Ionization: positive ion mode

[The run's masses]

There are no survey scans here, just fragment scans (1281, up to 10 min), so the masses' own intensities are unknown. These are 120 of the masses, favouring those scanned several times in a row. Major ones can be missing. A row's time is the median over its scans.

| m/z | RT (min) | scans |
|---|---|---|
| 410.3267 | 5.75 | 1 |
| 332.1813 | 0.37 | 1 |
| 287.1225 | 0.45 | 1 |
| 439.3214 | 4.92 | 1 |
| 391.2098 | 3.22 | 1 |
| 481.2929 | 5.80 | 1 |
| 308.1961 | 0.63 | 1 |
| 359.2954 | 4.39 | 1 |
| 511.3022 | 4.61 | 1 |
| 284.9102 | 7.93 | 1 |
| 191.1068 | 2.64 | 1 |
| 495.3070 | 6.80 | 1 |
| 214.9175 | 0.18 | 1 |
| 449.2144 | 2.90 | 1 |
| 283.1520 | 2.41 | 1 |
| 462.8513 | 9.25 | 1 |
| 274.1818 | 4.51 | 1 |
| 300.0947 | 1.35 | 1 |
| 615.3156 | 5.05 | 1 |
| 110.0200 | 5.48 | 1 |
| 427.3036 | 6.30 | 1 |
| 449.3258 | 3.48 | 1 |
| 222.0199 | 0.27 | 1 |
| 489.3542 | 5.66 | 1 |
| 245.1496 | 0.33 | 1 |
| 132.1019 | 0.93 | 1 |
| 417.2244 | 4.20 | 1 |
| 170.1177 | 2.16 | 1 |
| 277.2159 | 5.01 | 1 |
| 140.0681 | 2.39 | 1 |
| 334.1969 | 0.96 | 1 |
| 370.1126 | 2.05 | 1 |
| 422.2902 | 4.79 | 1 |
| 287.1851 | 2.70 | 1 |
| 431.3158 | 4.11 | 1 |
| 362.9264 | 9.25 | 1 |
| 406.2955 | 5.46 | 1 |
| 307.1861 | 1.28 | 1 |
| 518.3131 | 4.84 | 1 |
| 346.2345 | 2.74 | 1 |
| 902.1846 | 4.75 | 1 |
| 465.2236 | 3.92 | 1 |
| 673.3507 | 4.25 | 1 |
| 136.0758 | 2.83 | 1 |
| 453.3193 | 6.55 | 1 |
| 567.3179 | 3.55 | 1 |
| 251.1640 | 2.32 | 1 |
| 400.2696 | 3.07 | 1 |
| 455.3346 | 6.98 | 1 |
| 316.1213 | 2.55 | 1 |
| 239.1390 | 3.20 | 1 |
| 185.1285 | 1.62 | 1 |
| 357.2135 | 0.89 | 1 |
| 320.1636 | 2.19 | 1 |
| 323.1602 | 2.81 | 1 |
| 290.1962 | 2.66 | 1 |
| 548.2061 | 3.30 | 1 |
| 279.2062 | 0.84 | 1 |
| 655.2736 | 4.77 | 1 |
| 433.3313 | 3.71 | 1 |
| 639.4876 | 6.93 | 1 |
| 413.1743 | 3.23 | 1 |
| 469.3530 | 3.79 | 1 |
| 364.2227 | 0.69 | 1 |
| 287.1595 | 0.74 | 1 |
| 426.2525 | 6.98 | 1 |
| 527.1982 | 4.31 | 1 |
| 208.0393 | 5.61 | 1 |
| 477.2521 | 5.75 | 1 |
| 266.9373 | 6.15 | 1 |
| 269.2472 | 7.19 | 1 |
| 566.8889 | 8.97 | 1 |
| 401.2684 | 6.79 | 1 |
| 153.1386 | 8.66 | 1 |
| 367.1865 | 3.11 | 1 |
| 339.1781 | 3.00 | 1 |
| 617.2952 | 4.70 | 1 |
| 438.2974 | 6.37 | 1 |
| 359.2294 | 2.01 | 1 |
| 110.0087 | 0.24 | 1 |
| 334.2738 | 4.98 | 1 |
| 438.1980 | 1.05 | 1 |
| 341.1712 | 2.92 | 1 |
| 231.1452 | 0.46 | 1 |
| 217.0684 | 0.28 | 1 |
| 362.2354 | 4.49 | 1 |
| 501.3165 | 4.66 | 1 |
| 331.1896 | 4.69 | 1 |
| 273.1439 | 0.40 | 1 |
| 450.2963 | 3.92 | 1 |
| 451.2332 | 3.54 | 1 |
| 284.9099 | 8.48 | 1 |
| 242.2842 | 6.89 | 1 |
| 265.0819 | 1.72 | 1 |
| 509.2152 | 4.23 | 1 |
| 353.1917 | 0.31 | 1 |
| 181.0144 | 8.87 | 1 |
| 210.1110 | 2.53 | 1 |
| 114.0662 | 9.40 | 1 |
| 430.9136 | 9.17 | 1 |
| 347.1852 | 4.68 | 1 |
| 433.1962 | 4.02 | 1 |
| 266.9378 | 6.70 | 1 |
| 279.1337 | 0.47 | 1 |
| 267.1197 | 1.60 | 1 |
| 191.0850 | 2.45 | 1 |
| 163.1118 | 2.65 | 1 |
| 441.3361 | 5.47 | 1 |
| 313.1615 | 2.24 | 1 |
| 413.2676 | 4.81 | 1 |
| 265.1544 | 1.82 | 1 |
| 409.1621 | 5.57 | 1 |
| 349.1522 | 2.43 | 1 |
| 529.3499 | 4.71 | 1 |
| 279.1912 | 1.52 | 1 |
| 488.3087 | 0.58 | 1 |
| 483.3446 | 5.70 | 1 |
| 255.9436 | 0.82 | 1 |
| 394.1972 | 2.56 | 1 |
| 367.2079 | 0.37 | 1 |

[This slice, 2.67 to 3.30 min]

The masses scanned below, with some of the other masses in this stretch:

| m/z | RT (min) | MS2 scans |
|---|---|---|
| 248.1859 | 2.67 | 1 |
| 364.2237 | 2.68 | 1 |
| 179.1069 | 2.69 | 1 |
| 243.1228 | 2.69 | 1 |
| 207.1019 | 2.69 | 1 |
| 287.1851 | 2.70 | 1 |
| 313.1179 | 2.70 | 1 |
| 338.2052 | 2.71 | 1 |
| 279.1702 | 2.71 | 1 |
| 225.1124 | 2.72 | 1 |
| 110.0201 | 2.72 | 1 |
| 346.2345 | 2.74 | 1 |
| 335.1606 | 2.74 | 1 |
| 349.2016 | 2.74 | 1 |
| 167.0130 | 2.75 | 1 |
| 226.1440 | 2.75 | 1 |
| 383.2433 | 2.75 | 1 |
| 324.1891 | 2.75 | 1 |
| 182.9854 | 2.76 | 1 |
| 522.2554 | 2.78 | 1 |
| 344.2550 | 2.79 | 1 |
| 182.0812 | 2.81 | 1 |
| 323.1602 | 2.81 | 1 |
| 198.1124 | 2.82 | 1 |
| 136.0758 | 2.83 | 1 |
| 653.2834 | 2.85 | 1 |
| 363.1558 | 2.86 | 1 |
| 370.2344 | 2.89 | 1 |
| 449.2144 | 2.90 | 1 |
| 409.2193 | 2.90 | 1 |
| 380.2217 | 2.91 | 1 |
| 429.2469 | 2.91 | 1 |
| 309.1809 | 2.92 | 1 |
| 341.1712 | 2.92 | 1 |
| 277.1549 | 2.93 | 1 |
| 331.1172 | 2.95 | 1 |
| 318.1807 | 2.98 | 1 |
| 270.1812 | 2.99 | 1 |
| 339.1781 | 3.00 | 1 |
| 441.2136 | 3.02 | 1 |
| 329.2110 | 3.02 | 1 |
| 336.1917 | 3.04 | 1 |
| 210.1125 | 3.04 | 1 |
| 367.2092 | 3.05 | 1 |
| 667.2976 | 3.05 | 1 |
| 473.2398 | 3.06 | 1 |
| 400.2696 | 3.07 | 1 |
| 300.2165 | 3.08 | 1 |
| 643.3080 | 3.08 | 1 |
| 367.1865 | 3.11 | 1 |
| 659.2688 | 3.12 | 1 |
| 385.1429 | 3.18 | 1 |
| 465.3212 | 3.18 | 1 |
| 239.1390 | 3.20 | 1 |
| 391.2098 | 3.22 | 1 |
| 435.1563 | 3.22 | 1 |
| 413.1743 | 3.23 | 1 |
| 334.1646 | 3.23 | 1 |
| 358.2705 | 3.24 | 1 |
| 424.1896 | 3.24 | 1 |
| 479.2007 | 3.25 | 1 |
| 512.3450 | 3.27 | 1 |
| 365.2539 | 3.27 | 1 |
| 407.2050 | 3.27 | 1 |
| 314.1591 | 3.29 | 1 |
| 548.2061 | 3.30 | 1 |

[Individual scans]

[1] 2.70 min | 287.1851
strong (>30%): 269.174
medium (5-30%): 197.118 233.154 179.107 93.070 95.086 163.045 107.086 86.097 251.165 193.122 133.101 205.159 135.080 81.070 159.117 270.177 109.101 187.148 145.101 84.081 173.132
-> Ion C15H27O5+; neutral C15H26O5, RDBE 3; structure open.
Annotated peaks:
81.070 C6H9+
93.070 C7H9+
95.086 C7H11+
107.086 C8H11+
109.101 C8H13+
133.101 C10H13+
135.080 C9H11O+
145.101 C11H13+
159.117 C12H15+
173.132 C13H17+
187.148 C14H19+
193.122 C12H17O2+
197.118 C11H17O3+ (loss of C4H10O2)
205.159 C14H21O+
233.154 C15H21O2+ (loss of 3 H2O)
251.165 C15H23O3+ (loss of 2 H2O)
269.174 C15H25O4+ (loss of H2O)

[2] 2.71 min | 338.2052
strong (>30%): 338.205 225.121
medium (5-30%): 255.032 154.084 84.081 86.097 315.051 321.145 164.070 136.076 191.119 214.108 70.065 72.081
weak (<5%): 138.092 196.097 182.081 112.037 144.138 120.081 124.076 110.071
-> Tentative composition C15H29N3NaO4+. Confidence 0.61.
Annotated peaks:
70.065 C4H8N+
72.081 C4H10N+
84.081 C5H10N+
86.097 C5H12N+
110.071 C5H8N3+
112.037 C3H7NNaO2+
120.081 C8H10N+
124.076 C7H10NO+
136.076 C8H10NO+
138.092 C8H12NO+
144.138 C8H18NO+
154.084 C6H13NNaO2+
164.070 C9H10NO2+
182.081 C9H12NO3+
196.097 C10H14NO3+
214.108 C10H16NO4+
225.121 C9H18N2NaO3+
338.205 C15H29N3NaO4+ (precursor)

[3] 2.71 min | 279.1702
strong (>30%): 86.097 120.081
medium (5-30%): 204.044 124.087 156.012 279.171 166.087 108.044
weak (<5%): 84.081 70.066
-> Ion C15H23N2O3+, likely [M+H]+ of C15H22N2O3; structure open. Confidence 0.96. Likely class: Carboxylic acids and derivatives.
Annotated peaks:
84.081 C5H10N+
86.097 C5H12N+
108.044 C6H6NO+
120.081 C8H10N+
166.087 C9H12NO2+
279.171 C15H23N2O3+ (precursor)
Ranked candidates for C15H22N2O3 [M+H]+:
H-Ile-Phe, CCC(C)C(N)C(=O)NC(Cc1ccccc1)C(=O)O: 16%
H-Leu-Phe-OH, CC(C)CC(N)C(=O)NC(Cc1ccccc1)C(=O)O: 12%
not listed: 72%

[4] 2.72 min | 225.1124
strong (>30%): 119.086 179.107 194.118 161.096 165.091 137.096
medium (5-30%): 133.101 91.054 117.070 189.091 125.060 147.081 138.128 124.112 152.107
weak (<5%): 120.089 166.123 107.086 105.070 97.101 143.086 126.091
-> Ion C12H17O4+, likely [M+H]+ of C12H16O4; structure open. Confidence 0.70.
Annotated peaks:
91.054 C7H7+
117.070 C9H9+
119.086 C9H11+
125.060 C7H9O2+
133.101 C10H13+ (loss of C2H4O4)
137.096 C9H13O+ (loss of C3H4O3)
147.081 C10H11O+ (loss of C2H6O3)
161.096 C11H13O+ (loss of CH2O2 + H2O)
165.091 C10H13O2+ (loss of C2H4O2)
179.107 C11H15O2+ (loss of CH2O2)
189.091 C12H13O2+ (loss of 2 H2O)

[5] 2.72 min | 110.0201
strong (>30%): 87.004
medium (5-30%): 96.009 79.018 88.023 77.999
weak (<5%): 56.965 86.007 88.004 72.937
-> Likely inorganic or metal-containing ion. A better scan would help confirm this. Confidence 0.90.

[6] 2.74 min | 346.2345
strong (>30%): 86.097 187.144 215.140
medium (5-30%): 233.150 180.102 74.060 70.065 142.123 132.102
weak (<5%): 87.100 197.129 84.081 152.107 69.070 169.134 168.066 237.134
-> Ion C16H32N3O5+, likely [M+H]+ of C16H31N3O5; structure open. Confidence 0.96. Likely class: Polypeptides.
Annotated peaks:
69.070 C5H9+
70.065 C4H8N+
74.060 C3H8NO+
84.081 C5H10N+
86.097 C5H12N+
132.102 C6H14NO2+
142.123 C8H16NO+
152.107 C9H14NO+
180.102 C10H14NO2+
187.144 C9H19N2O2+
197.129 C10H17N2O2+
215.140 C10H19N2O3+
233.150 C10H21N2O4+
Ranked candidates for C16H31N3O5 [M+H]+:
Thr-Ile-Ile, CCC(C)C(NC(=O)C(NC(=O)C(N)C(C)O)C(C)CC)C(=O)O: 13%
Thr-Ile-Leu, CCC(C)C(NC(=O)C(N)C(C)O)C(=O)NC(CC(C)C)C(=O)O: 7%
Thr-Leu-Ile, CCC(C)C(NC(=O)C(CC(C)C)NC(=O)C(N)C(C)O)C(=O)O: 5%
not listed: 75%

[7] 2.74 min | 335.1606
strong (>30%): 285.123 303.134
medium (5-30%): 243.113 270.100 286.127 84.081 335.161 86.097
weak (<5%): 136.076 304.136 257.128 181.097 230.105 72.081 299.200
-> Ion C17H23N2O5+, likely [M+H]+ of C17H22N2O5; structure open. Confidence 0.73.
Annotated peaks:
84.081 C5H10N+
86.097 C5H12N+
136.076 C8H10NO+
243.113 C14H15N2O2+ (loss of C3H8O3)
270.100 C15H14N2O3+•
285.123 C16H17N2O3+
303.134 C16H19N2O4+ (loss of CH4O)
335.161 C17H23N2O5+ (precursor)

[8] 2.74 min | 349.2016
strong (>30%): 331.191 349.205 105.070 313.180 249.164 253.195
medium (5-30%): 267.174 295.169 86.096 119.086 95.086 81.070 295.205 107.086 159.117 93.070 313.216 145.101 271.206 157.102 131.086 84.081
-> Losses from the precursor: H2O to 331.191, 2 H2O to 313.180. Low-mass fragments fit 159.117 C12H15+, 157.102 C12H13+, 145.101 C11H13+, 131.086 C10H11+, 119.086 C9H11+, 107.086 C8H11+, 105.070 C8H9+, 95.086 C7H11+, 93.070 C7H9+, 86.096 C5H12N+, 84.081 C5H10N+, 81.070 C6H9+.

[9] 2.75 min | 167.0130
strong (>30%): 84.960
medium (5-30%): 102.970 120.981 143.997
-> Likely inorganic or metal-containing ion. Confidence 0.80.

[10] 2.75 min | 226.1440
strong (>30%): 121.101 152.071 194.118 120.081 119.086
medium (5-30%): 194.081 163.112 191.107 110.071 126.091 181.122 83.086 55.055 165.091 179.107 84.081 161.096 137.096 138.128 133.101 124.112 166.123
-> Tentative composition C12H20NO3+. Confidence 0.70.
Annotated peaks:
55.055 C4H7+
83.086 C6H11+
84.081 C5H10N+
119.086 C9H11+
120.081 C8H10N+
121.101 C9H13+
124.112 C8H14N+
126.091 C7H12NO+
133.101 C10H13+ (loss of C2H7NO3)
137.096 C9H13O+ (loss of C3H7NO2)
138.128 C9H16N+ (loss of C3H4O3)
152.071 C8H10NO2+ (loss of C4H10O)
161.096 C11H13O+
163.112 C11H15O+ (loss of CH5NO2)
165.091 C10H13O2+ (loss of C2H7NO)
166.123 C10H16NO+ (loss of C2H4O2)
179.107 C11H15O2+ (loss of CH5NO)
181.122 C11H17O2+ (loss of CH3NO)
191.107 C12H15O2+ (loss of H2O + NH3)
194.118 C11H16NO2+ (loss of CH4O)

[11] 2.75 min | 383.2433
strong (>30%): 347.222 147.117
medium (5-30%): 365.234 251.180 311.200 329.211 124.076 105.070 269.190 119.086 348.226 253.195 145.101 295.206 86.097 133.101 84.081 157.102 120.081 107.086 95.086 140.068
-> Losses from the precursor: H2O to 365.234, 2 H2O to 347.222, 3 H2O to 329.211. Low-mass fragments fit 157.102 C12H13+, 147.117 C11H15+, 145.101 C11H13+, 133.101 C10H13+, 124.076 C7H10NO+, 120.081 C8H10N+, 119.086 C9H11+, 107.086 C8H11+, 105.070 C8H9+, 95.086 C7H11+, 86.097 C5H12N+, 84.081 C5H10N+.

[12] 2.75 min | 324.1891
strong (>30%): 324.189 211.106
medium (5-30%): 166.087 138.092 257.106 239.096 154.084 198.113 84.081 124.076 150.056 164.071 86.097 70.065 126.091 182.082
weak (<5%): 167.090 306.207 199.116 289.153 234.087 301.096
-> Ion C14H27N3NaO4+, likely [M+Na]+ of C14H27N3O4; structure open. Confidence 0.74.
Annotated peaks:
70.065 C4H8N+
84.081 C5H10N+
86.097 C5H12N+
124.076 C7H10NO+
126.091 C7H12NO+
138.092 C8H12NO+
150.056 C8H8NO2+
154.084 C6H13NNaO2+
164.071 C9H10NO2+
166.087 C9H12NO2+
182.082 C9H12NO3+
198.113 C10H16NO3+
211.106 C8H16N2NaO3+
324.189 C14H27N3NaO4+ (precursor)

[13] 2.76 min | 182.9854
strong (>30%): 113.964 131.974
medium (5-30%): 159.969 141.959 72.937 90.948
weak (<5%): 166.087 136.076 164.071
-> Likely inorganic or metal-containing ion. Confidence 0.80.

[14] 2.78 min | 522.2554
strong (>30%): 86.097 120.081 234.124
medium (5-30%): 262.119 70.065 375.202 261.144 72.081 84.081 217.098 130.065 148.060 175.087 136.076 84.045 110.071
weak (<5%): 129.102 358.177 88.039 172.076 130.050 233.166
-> Ion C24H36N5O8+, likely [M+H]+ of C24H35N5O8; structure open. Confidence 1.00. Likely class: Polypeptides.
Annotated peaks:
70.065 C4H8N+
72.081 C4H10N+
84.045 C4H6NO+
84.081 C5H10N+
86.097 C5H12N+
88.039 C3H6NO2+
110.071 C5H8N3+
120.081 C8H10N+
129.102 C6H13N2O+
130.050 C5H8NO3+
130.065 C9H8N+
136.076 C8H10NO+
148.060 C5H10NO4+
172.076 C11H10NO+
175.087 C10H11N2O+
234.124 C12H16N3O2+
262.119 C13H16N3O3+
358.177 C19H24N3O4+
Ranked candidates for C24H35N5O8 [M+H]+:
CC(C)CC(NC(=O)C(Cc1ccccc1)NC(=O)C(N)CC(N)=O)C(=O)NC(CCC(=O)O)C(=O)O (in silico): 12%
CCC(C)C(NC(=O)C(Cc1ccccc1)NC(=O)C(N)CC(N)=O)C(=O)NC(CCC(=O)O)C(=O)O (in silico): 4%
not listed: 84%

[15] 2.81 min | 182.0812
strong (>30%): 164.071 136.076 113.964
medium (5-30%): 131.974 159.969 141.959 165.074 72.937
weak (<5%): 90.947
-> Ion C9H12NO3+, likely [M+H]+ of C9H11NO3; structure open. Confidence 0.90.
Annotated peaks:
136.076 C8H10NO+ (loss of CH2O2)
164.071 C9H10NO2+ (loss of H2O)

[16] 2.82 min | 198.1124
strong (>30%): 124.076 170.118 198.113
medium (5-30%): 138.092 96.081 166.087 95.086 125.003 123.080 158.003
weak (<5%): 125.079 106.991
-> Ion formula C10H16NO3+; adduct and structure open. Confidence 0.99.
Annotated peaks:
95.086 C7H11+
96.081 C6H10N+
123.080 C8H11O+ (loss of C2H5NO2)
124.076 C7H10NO+ (loss of C3H6O2)
138.092 C8H12NO+ (loss of C2H4O2)
166.087 C9H12NO2+ (loss of CH4O)
170.118 C9H16NO2+ (loss of CO)
198.113 C10H16NO3+ (precursor)

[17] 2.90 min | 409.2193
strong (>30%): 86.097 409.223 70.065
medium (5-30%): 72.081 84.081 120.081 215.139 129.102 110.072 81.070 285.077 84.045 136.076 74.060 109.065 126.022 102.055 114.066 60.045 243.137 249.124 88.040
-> Candidate ion formulas, none certain: C18H29N6O5+ 0.14. Low-mass fragments fit 136.076 C8H10NO+, 129.102 C6H13N2O+, 120.081 C8H10N+, 114.066 C4H8N3O+, 110.072 C5H8N3+, 109.065 C7H9O+, 102.055 C4H8NO2+, 88.040 C3H6NO2+, 86.097 C5H12N+, 84.081 C5H10N+, 84.045 C4H6NO+, 81.070 C6H9+, 74.060 C3H8NO+, 72.081 C4H10N+, 70.065 C4H8N+, 60.045 C2H6NO+.

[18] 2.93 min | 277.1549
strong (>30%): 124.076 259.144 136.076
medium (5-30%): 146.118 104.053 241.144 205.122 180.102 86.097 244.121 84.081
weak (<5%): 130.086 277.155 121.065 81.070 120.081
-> Ion C15H21N2O3+, likely [M+H]+ of C15H20N2O3; structure open. Confidence 0.76.
Annotated peaks:
84.081 C5H10N+
86.097 C5H12N+
124.076 C7H10NO+
130.086 C6H12NO2+
136.076 C8H10NO+
146.118 C7H16NO2+
180.102 C10H14NO2+ (loss of C5H7NO)
205.122 C13H17O2+ (loss of C2H4N2O)
259.144 C15H19N2O2+ (loss of H2O)
277.155 C15H21N2O3+ (precursor)

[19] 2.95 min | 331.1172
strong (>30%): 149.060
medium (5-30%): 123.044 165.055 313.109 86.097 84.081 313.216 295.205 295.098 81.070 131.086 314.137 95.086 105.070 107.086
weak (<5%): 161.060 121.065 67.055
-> Ion C18H19O6+, likely [M+H]+ of C18H18O6; structure open. Confidence 0.92.
Annotated peaks:
81.070 C6H9+
95.086 C7H11+
105.070 C8H9+
107.086 C8H11+
123.044 C7H7O2+
131.086 C10H11+
149.060 C9H9O2+
165.055 C9H9O3+
295.098 C18H15O4+ (loss of 2 H2O)
Ranked candidates for C18H18O6 [M+H]+:
3,4-bis[(3,4-dihydroxyphenyl)methyl]oxolan-2-one, O=C1OCC(Cc2ccc(O)c(O)c2)C1Cc1ccc(O)c(O)c1: 13%
O=C1OCC(Cc2cc(O)cc(O)c2)C1Cc1cc(O)cc(O)c1 (in silico): 6%
not listed: 81%

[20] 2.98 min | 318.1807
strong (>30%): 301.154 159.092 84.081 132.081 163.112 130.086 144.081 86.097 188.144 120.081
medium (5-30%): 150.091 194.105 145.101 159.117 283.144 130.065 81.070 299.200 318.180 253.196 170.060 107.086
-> Ion C17H24N3O3+, likely [M+H]+ of C17H23N3O3; structure open. Confidence 0.88.
Annotated peaks:
81.070 C6H9+
84.081 C5H10N+
86.097 C5H12N+
107.086 C8H11+
120.081 C8H10N+
130.065 C9H8N+
130.086 C6H12NO2+
132.081 C9H10N+
144.081 C10H10N+
145.101 C11H13+
150.091 C9H12NO+
159.092 C10H11N2+
159.117 C12H15+
163.112 C11H15O+
170.060 C11H8NO+
188.144 C13H18N+
194.105 C10H14N2O2+•
283.144 C17H19N2O2+ (loss of H2O + NH3)
301.154 C17H21N2O3+ (loss of NH3)
318.180 C17H24N3O3+ (precursor)

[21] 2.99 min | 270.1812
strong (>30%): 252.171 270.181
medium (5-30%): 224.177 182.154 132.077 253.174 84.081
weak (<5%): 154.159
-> Ion C13H24N3O3+, likely [M+H]+ of C13H23N3O3; structure open. Confidence 0.85.
Annotated peaks:
84.081 C5H10N+
132.077 C4H10N3O2+
154.159 C10H20N+
182.154 C11H20NO+ (loss of C2H4N2O2)
224.177 C12H22N3O+ (loss of CH2O2)
252.171 C13H22N3O2+ (loss of H2O)
270.181 C13H24N3O3+ (precursor)

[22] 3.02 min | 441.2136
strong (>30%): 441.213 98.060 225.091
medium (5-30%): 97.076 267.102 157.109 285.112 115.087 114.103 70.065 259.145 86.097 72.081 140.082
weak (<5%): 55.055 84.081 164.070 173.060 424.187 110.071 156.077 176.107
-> Ion C23H29N4O5+, likely [M+H]+ of C23H28N4O5; structure open. Confidence 0.76.
Annotated peaks:
55.055 C4H7+
70.065 C4H8N+
72.081 C4H10N+
84.081 C5H10N+
86.097 C5H12N+
97.076 C5H9N2+
98.060 C5H8NO+
110.071 C5H8N3+
114.103 C5H12N3+
115.087 C5H11N2O+
140.082 C6H10N3O+
156.077 C6H10N3O2+
157.109 C6H13N4O+
164.070 C9H10NO2+
173.060 C11H9O2+
176.107 C11H14NO+
225.091 C15H13O2+
259.145 C15H19N2O2+
267.102 C17H15O3+
285.112 C17H17O4+
424.187 C23H26N3O5+ (loss of NH3)
441.213 C23H29N4O5+ (precursor)
Ranked candidates for C23H28N4O5 [M+H]+:
N=C(N)NCCCCNC(=O)C1c2cc(CCC(=O)O)ccc2OC1c1ccc(O)cc1 (in silico): 13%
N=C(N)NCCCCNC(=O)C1C(c2ccc(O)cc2)C(C(=O)O)C1c1ccc(O)cc1 (in silico): 3%
not listed: 84%

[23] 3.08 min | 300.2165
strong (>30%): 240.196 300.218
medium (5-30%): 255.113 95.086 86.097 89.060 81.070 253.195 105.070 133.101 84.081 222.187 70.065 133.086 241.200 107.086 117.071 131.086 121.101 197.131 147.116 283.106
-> Tentative composition C16H30NO4+. Confidence 0.82.
Annotated peaks:
70.065 C4H8N+
81.070 C6H9+
84.081 C5H10N+
86.097 C5H12N+
95.086 C7H11+
105.070 C8H9+
107.086 C8H11+
117.071 C9H9+
121.101 C9H13+
131.086 C10H11+
133.101 C10H13+
240.196 C14H26NO2+ (loss of C2H4O2)
300.218 C16H30NO4+ (precursor)

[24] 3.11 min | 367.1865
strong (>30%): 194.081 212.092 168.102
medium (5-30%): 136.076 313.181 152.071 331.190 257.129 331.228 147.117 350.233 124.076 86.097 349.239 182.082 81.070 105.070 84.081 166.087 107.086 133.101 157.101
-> Tentative composition C18H27N2O6+. Another ion of the same compound would help confirm this. Confidence 0.57.
Annotated peaks:
81.070 C6H9+
84.081 C5H10N+
86.097 C5H12N+
105.070 C8H9+
107.086 C8H11+
124.076 C7H10NO+
133.101 C10H13+
136.076 C8H10NO+
147.117 C11H15+
152.071 C8H10NO2+
157.101 C12H13+
166.087 C9H12NO2+
168.102 C9H14NO2+
182.082 C9H12NO3+
194.081 C10H12NO3+
212.092 C10H14NO4+
257.129 C15H17N2O2+

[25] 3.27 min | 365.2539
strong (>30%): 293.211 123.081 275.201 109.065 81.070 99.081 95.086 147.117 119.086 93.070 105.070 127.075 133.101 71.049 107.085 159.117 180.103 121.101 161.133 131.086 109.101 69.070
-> Candidate ion formulas, none certain: C19H33N4O3+ 0.09. Low-mass fragments fit 161.133 C12H17+, 159.117 C12H15+, 147.117 C11H15+, 133.101 C10H13+, 131.086 C10H11+, 127.075 C7H11O2+, 123.081 C8H11O+, 121.101 C9H13+, 119.086 C9H11+, 109.101 C8H13+, 109.065 C7H9O+, 107.085 C8H11+, 105.070 C8H9+, 99.081 C6H11O+, 95.086 C7H11+, 93.070 C7H9+, 81.070 C6H9+, 71.049 C4H7O+, 69.070 C5H9+.

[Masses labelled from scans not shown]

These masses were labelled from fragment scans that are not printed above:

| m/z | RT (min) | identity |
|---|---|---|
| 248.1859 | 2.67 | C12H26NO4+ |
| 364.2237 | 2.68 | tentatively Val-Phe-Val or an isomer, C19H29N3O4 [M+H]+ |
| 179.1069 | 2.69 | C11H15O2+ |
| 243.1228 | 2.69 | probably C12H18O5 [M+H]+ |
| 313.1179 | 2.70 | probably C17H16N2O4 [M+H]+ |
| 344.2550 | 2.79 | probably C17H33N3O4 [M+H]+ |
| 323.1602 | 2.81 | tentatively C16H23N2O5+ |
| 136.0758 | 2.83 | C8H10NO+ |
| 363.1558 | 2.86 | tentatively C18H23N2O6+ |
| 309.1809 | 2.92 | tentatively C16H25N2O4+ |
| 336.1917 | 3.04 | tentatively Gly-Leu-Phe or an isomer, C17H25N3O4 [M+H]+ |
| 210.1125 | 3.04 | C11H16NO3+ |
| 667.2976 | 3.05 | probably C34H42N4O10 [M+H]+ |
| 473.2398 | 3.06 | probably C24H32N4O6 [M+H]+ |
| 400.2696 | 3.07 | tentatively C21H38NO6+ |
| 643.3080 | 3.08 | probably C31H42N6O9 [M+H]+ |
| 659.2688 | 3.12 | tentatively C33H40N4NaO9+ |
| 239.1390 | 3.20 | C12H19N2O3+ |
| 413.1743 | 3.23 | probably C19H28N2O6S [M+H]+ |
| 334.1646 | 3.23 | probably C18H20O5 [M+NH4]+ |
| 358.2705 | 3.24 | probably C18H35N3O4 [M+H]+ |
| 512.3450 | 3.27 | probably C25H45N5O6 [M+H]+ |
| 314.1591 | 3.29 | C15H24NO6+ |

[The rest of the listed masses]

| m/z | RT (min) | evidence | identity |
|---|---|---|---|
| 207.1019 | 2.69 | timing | probably [M+H-2H2O]+ of the molecule that gives 243.1228 (C12H18O5) |
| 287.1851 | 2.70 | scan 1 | C15H27O5+ |
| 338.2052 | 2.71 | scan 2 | tentatively C15H29N3NaO4+ |
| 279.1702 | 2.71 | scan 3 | probably C15H22N2O3 [M+H]+ |
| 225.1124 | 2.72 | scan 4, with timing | probably [M+H-H2O]+ of the molecule that gives 243.1228 (C12H18O5) |
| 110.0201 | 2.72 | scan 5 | probably an inorganic or metal-containing ion |
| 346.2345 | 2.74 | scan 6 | probably C16H31N3O5 [M+H]+ |
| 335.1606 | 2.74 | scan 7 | probably C17H22N2O5 [M+H]+ |
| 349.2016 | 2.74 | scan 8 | no label |
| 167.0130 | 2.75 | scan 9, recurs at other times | probably an inorganic or metal-containing ion (perhaps background, or a peak's tail) |
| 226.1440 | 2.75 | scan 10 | tentatively C12H20NO3+ |
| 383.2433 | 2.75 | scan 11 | no label |
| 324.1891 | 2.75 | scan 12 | probably C14H27N3O4 [M+Na]+ |
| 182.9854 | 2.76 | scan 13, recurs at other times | probably an inorganic or metal-containing ion (perhaps background, or a peak's tail) |
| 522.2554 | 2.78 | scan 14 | probably C24H35N5O8 [M+H]+ |
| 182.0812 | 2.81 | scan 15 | probably C9H11NO3 [M+H]+ |
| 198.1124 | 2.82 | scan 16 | C10H16NO3+ |
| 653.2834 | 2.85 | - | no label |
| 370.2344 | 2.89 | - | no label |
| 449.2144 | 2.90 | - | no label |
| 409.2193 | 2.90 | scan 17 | no label |
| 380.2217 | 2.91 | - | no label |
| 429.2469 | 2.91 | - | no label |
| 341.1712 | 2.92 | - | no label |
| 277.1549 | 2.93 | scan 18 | probably C15H20N2O3 [M+H]+ |
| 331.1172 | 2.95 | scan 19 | probably C18H18O6 [M+H]+ |
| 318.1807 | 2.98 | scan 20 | probably C17H23N3O3 [M+H]+ |
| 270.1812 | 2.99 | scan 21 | probably C13H23N3O3 [M+H]+ |
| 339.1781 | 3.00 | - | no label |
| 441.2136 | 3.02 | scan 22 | probably C23H28N4O5 [M+H]+ |
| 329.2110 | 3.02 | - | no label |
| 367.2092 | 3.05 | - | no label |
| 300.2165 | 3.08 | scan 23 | tentatively C16H30NO4+ |
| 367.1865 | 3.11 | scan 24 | tentatively C18H27N2O6+ |
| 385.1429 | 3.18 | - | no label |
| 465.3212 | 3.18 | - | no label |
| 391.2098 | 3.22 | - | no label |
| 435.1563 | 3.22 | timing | probably [M+Na]+ of the molecule that gives 413.1743 (C19H28N2O6S) |
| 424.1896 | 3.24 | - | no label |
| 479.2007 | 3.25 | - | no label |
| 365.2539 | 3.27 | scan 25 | no label |
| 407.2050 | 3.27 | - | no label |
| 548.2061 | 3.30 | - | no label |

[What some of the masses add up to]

- At 2.69 min, 3 masses probably come from one molecule, C12H18O5: 243.1228 [M+H]+, 225.1124 [M+H-H2O]+ and 207.1019 [M+H-2H2O]+.
- At 3.23 min, 2 masses probably come from one molecule, C19H28N2O6S: 413.1743 [M+H]+ and 435.1563 [M+Na]+.